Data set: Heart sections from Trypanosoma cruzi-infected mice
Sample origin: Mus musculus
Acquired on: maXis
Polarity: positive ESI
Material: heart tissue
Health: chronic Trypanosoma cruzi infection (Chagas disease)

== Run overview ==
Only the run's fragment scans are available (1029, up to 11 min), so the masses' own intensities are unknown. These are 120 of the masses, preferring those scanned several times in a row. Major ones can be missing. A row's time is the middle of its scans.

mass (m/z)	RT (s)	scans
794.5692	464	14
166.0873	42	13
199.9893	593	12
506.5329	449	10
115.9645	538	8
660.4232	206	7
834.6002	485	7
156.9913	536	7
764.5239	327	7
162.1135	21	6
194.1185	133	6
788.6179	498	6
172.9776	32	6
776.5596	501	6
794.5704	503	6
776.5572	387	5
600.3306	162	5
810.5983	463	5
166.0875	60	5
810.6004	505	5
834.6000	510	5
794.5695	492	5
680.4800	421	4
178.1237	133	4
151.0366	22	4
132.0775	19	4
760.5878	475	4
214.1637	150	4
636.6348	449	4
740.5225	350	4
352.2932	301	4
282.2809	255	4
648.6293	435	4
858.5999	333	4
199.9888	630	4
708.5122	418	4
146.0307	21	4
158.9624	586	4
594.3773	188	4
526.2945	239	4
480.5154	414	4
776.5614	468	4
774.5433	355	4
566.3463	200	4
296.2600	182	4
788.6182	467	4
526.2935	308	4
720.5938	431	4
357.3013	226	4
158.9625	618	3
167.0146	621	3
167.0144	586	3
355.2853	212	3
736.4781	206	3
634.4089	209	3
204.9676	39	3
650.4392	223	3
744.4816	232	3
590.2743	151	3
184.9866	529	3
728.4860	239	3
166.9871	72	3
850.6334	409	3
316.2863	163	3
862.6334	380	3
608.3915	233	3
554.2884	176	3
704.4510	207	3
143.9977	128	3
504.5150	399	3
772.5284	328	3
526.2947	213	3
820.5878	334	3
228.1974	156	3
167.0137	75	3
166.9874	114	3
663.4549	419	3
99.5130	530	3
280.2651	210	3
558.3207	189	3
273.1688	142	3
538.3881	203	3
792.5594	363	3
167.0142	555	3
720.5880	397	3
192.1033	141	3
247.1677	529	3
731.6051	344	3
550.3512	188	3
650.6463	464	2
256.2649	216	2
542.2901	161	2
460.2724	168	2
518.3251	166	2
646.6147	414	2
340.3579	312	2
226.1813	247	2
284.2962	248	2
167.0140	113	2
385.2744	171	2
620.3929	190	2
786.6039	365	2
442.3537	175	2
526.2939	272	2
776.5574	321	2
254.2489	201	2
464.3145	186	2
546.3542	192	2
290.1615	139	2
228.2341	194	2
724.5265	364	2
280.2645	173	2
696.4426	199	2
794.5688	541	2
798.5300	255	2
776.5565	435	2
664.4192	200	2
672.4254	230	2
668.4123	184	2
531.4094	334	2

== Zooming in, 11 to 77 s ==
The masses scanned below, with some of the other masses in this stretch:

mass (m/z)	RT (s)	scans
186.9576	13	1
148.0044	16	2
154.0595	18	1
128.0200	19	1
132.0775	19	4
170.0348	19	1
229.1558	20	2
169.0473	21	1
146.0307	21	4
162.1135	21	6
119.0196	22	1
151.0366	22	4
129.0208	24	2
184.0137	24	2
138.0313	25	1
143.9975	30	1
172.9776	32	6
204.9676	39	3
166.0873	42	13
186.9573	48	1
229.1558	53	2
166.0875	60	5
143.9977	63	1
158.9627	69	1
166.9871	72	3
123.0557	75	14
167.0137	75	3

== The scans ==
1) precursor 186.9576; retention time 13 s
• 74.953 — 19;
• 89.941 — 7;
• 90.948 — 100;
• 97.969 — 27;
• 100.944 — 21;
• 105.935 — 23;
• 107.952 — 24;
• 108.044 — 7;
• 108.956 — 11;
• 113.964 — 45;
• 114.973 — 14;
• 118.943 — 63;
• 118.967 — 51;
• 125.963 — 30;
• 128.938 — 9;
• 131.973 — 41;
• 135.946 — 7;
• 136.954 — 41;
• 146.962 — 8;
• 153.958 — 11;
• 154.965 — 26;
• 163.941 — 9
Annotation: Reads as inorganic or metal-containing ion. Estimated probability 0.80.

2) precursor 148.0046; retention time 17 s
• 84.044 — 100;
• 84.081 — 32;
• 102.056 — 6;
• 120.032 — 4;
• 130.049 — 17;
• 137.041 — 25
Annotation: [M+H-2H2O]+ of C4H9NO5S, probably Homocysteic acid, NC(CCS(=O)(=O)O)C(=O)O. A better scan would help confirm this. Estimated probability 0.82.
Peaks: 84.044 = C4H6NO+
Possible structures for C4H9NO5S [M+H-2H2O]+ (probability): 82% Homocysteic acid, NC(CCS(=O)(=O)O)C(=O)O; 18% other

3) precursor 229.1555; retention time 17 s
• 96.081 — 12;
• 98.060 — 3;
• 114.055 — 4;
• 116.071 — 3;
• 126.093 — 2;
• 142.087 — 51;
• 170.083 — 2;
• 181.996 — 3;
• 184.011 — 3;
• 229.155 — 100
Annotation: [M]+ of C11H21N2O3; best candidate, uncertain: Tmap, CC(C(=O)N1CCCC1C(=O)[O-])[N+](C)(C)C. Estimated probability 0.67.
Peaks: 96.081 = C6H10N+; 98.060 = C5H8NO+; 114.055 = C5H8NO2+; 116.071 = C5H10NO2+; 126.093 = C7H12NO+; 142.087 = C7H12NO2+; 170.083 = C8H12NO3+; 229.155 = precursor
Possible structures (probability): 67% Tmap, CC(C(=O)N1CCCC1C(=O)[O-])[N+](C)(C)C as [M]+; 3% C[N+](C)(C)CCC(=O)N1CCCC1C(=O)O as [M]+ (in silico); 30% other

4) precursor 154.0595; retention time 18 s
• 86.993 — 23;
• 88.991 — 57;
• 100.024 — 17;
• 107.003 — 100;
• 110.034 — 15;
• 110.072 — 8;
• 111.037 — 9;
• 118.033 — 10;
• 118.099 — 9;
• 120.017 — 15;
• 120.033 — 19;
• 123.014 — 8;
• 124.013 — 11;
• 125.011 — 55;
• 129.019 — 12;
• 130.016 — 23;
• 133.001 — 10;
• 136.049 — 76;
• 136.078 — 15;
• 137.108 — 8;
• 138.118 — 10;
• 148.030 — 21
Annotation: Composition C6H8N3O2+; not identified further. A better scan would help confirm this. Some main peaks are unassigned, so the spectrum may be mixed.

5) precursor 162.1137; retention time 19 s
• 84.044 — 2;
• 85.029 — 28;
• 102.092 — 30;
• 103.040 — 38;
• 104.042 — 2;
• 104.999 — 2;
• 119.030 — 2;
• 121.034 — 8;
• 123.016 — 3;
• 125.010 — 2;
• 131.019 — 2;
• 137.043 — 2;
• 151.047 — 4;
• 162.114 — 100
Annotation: Composition C7H16NO3+; not identified further. A better scan would help confirm this. Estimated probability 0.98.
Peaks: 84.044 = C4H6NO+; 85.029 = C4H5O2+; 102.092 = C5H12NO+; 103.040 = C4H7O3+; 162.114 = precursor

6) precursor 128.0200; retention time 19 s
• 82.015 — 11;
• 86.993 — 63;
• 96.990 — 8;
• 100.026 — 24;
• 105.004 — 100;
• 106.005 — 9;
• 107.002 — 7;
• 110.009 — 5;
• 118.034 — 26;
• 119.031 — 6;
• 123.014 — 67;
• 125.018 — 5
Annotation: Probably not a sample metabolite as such: magnesium adduct ion, MgC3H6NO3+. A better scan would help confirm this. Estimated probability 0.71.

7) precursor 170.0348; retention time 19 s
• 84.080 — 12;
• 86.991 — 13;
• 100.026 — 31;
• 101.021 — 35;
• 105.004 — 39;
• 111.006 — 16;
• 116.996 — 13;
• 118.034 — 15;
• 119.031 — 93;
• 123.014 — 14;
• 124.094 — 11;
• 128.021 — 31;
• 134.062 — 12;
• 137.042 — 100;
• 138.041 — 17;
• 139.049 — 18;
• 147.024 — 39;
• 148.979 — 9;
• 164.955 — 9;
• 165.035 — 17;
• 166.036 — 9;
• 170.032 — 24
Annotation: No confident match or formula.

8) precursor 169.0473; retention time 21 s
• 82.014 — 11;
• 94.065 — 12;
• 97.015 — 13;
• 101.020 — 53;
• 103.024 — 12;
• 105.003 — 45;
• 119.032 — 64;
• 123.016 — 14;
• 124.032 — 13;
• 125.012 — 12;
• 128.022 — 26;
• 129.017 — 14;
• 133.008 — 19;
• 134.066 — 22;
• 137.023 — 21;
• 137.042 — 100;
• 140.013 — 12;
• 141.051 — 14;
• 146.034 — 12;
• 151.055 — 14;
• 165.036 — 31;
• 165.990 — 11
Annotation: Neutral losses: CH4O to 137.023.

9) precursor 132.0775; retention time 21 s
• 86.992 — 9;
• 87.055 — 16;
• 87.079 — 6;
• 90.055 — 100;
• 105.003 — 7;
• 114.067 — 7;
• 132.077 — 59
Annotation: [M+H]+ of C4H9N3O2, probably Creatine, CN(CC(=O)O)C(=N)N. Estimated probability 0.85.
Peaks: 87.055 = C3H7N2O+; 90.055 = C3H8NO2+; 114.067 = C4H8N3O+; 132.077 = precursor
Possible structures for C4H9N3O2 [M+H]+ (probability): 85% Creatine, CN(CC(=O)O)C(=N)N; 15% other

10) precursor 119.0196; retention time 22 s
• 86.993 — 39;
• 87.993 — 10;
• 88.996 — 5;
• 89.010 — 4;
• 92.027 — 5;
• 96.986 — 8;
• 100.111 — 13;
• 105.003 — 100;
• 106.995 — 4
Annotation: Neutral losses: CH4O to 86.993.

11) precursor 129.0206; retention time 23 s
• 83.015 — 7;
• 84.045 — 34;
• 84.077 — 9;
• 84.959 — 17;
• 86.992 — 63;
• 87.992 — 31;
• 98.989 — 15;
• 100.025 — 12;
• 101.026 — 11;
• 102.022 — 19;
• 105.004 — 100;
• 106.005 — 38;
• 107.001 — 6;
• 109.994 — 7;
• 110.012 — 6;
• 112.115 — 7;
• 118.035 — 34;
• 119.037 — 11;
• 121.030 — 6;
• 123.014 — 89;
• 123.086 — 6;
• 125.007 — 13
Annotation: Neutral losses: CO to 101.026. Fragments with one fitting formula: 83.015 C4H3O2+.

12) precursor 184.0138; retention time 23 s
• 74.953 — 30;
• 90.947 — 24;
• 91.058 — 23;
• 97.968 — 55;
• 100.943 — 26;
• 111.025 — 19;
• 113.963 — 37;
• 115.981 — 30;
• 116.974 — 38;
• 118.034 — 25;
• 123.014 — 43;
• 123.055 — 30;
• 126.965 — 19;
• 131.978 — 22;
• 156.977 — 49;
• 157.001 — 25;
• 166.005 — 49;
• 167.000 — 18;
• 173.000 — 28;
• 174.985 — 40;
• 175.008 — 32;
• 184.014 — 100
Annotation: Neutral losses: H2O to 166.005.

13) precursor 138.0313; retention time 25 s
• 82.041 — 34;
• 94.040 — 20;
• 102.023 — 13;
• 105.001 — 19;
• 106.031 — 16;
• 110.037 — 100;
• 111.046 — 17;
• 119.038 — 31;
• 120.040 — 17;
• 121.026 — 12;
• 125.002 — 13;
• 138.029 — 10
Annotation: Ion formula probably C5H4N3O2+. A better scan would help confirm this. Estimated probability 0.89.
Peaks: 82.041 = C3H4N3+; 94.040 = C4H4N3+; 110.037 = C4H4N3O+; 138.029 = precursor

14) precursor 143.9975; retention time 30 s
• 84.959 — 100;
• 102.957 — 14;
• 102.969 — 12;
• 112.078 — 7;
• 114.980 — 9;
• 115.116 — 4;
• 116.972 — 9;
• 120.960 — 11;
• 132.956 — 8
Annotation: Reads as inorganic or metal-containing ion. A better scan would help confirm this. Estimated probability 0.66.

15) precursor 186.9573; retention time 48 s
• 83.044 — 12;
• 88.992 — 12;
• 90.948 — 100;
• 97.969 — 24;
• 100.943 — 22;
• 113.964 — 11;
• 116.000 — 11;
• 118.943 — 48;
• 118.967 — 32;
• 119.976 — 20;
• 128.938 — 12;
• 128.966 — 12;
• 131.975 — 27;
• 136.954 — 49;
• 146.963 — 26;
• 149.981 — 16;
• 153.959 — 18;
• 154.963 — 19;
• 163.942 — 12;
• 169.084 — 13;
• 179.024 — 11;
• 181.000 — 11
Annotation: Reads as inorganic or metal-containing ion. A better scan would help confirm this. Estimated probability 0.78.

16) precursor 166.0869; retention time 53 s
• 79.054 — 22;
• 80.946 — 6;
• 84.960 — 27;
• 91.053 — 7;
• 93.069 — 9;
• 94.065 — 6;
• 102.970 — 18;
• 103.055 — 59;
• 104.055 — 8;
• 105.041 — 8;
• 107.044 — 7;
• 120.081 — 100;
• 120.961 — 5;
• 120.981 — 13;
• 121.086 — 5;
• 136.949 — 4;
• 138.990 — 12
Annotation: [M+H]+ of C9H11NO2, probably Phenylalanine, NC(Cc1ccccc1)C(=O)O. Estimated probability 0.85. Likely class: Carboxylic acids and derivatives. A better scan would help confirm this.
Peaks: 79.054 = C6H7+ (*c1ccccc1); 91.053 = C7H7+ benzyl/tropylium; 93.069 = C7H9+ (*Cc1ccccc1); 94.065 = C6H8N+; 103.055 = C8H7+; 120.081 = C8H10N+ phenylalanine immonium
Possible structures for C9H11NO2 [M+H]+ (probability): 85% Phenylalanine, NC(Cc1ccccc1)C(=O)O; 15% other

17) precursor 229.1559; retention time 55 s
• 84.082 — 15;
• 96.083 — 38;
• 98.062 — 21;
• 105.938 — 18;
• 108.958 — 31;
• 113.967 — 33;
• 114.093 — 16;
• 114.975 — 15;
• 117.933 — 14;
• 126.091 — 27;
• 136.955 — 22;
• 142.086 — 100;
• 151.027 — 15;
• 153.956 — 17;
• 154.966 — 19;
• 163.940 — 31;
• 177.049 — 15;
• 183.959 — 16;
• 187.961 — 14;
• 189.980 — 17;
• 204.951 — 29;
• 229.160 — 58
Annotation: Fragments with one fitting formula: 114.093 C6H12NO+, 98.062 C5H8NO+, 96.083 C6H10N+, 84.082 C5H10N+.

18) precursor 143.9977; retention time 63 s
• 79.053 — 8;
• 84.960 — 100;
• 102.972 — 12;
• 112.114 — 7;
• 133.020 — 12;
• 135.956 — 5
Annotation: Reads as inorganic or metal-containing ion. Estimated probability 0.80.

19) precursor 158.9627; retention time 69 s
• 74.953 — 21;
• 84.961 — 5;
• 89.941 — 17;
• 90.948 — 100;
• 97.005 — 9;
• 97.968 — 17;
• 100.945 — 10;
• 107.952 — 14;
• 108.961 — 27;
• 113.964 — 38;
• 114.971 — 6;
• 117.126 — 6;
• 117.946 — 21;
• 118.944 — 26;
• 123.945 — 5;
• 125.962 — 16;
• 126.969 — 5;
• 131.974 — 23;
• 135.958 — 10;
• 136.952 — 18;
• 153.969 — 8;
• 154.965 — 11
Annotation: Reads as salt cluster ion. Estimated probability 0.80.

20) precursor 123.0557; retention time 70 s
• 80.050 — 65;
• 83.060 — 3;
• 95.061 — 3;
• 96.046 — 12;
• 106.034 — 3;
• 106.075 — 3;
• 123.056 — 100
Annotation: [M+H]+ of C6H6N2O, probably Nicotinamide, NC(=O)c1cccnc1. Estimated probability 0.82. Likely class: Pyridines and derivatives. A better scan would help confirm this.
Peaks: 80.050 = C5H6N+; 95.061 = C5H7N2+; 96.046 = C5H6NO+; 123.056 = precursor
Possible structures for C6H6N2O [M+H]+ (probability): 82% Nicotinamide, NC(=O)c1cccnc1; 18% other

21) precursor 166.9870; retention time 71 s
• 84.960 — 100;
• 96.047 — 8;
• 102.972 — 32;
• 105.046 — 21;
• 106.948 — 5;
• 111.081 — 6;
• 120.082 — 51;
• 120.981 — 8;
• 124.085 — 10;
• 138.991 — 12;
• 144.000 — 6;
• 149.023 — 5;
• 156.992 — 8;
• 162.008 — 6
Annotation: Reads as inorganic or metal-containing ion. Estimated probability 0.80.

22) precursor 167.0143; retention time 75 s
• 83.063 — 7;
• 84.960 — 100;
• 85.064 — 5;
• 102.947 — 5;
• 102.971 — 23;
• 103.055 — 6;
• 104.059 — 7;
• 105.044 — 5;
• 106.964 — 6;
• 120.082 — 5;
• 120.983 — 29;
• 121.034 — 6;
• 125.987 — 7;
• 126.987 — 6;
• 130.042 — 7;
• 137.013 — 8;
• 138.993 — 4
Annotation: Reads as inorganic or metal-containing ion. Estimated probability 0.80.

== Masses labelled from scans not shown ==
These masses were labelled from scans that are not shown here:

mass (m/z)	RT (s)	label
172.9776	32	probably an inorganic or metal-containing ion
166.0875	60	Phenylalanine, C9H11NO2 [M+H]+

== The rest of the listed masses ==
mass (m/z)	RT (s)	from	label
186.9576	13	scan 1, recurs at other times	probably an inorganic or metal-containing ion (perhaps background, or a peak's tail)
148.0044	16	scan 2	likely Homocysteic acid, C4H9NO5S [M+H-2H2O]+
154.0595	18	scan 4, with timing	probably C6H8N3O2+ (the spectrum may be mixed), though it may just be [M+Na]+ of the molecule that gives 132.0775 (likely Creatine)
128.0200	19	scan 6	probably a magnesium adduct ion
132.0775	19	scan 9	likely Creatine, C4H9N3O2 [M+H]+
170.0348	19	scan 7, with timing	probably [M+K]+ of the molecule that gives 132.0775 (likely Creatine)
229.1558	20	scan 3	tentatively Tmap, C11H21N2O3 [M]+
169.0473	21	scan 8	unknown
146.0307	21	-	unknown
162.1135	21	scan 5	probably C7H16NO3+
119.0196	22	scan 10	unknown
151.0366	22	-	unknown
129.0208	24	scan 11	unknown
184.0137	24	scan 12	unknown
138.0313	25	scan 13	tentatively C5H4N3O2+
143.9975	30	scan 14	probably an inorganic or metal-containing ion
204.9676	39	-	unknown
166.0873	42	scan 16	likely Phenylalanine, C9H11NO2 [M+H]+
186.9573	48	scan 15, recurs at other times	probably an inorganic or metal-containing ion (perhaps background, or a peak's tail)
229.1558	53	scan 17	unknown
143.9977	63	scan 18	probably an inorganic or metal-containing ion
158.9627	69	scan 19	probably a salt cluster ion
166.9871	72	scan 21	probably an inorganic or metal-containing ion
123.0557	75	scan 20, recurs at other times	likely Nicotinamide, C6H6N2O [M+H]+ (perhaps background, or a peak's tail)
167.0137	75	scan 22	probably an inorganic or metal-containing ion

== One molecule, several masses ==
- At 19 s, 2 masses probably come from one molecule, likely Creatine (C4H9N3O2): 132.0775 [M+H]+ and 170.0348 [M+K]+.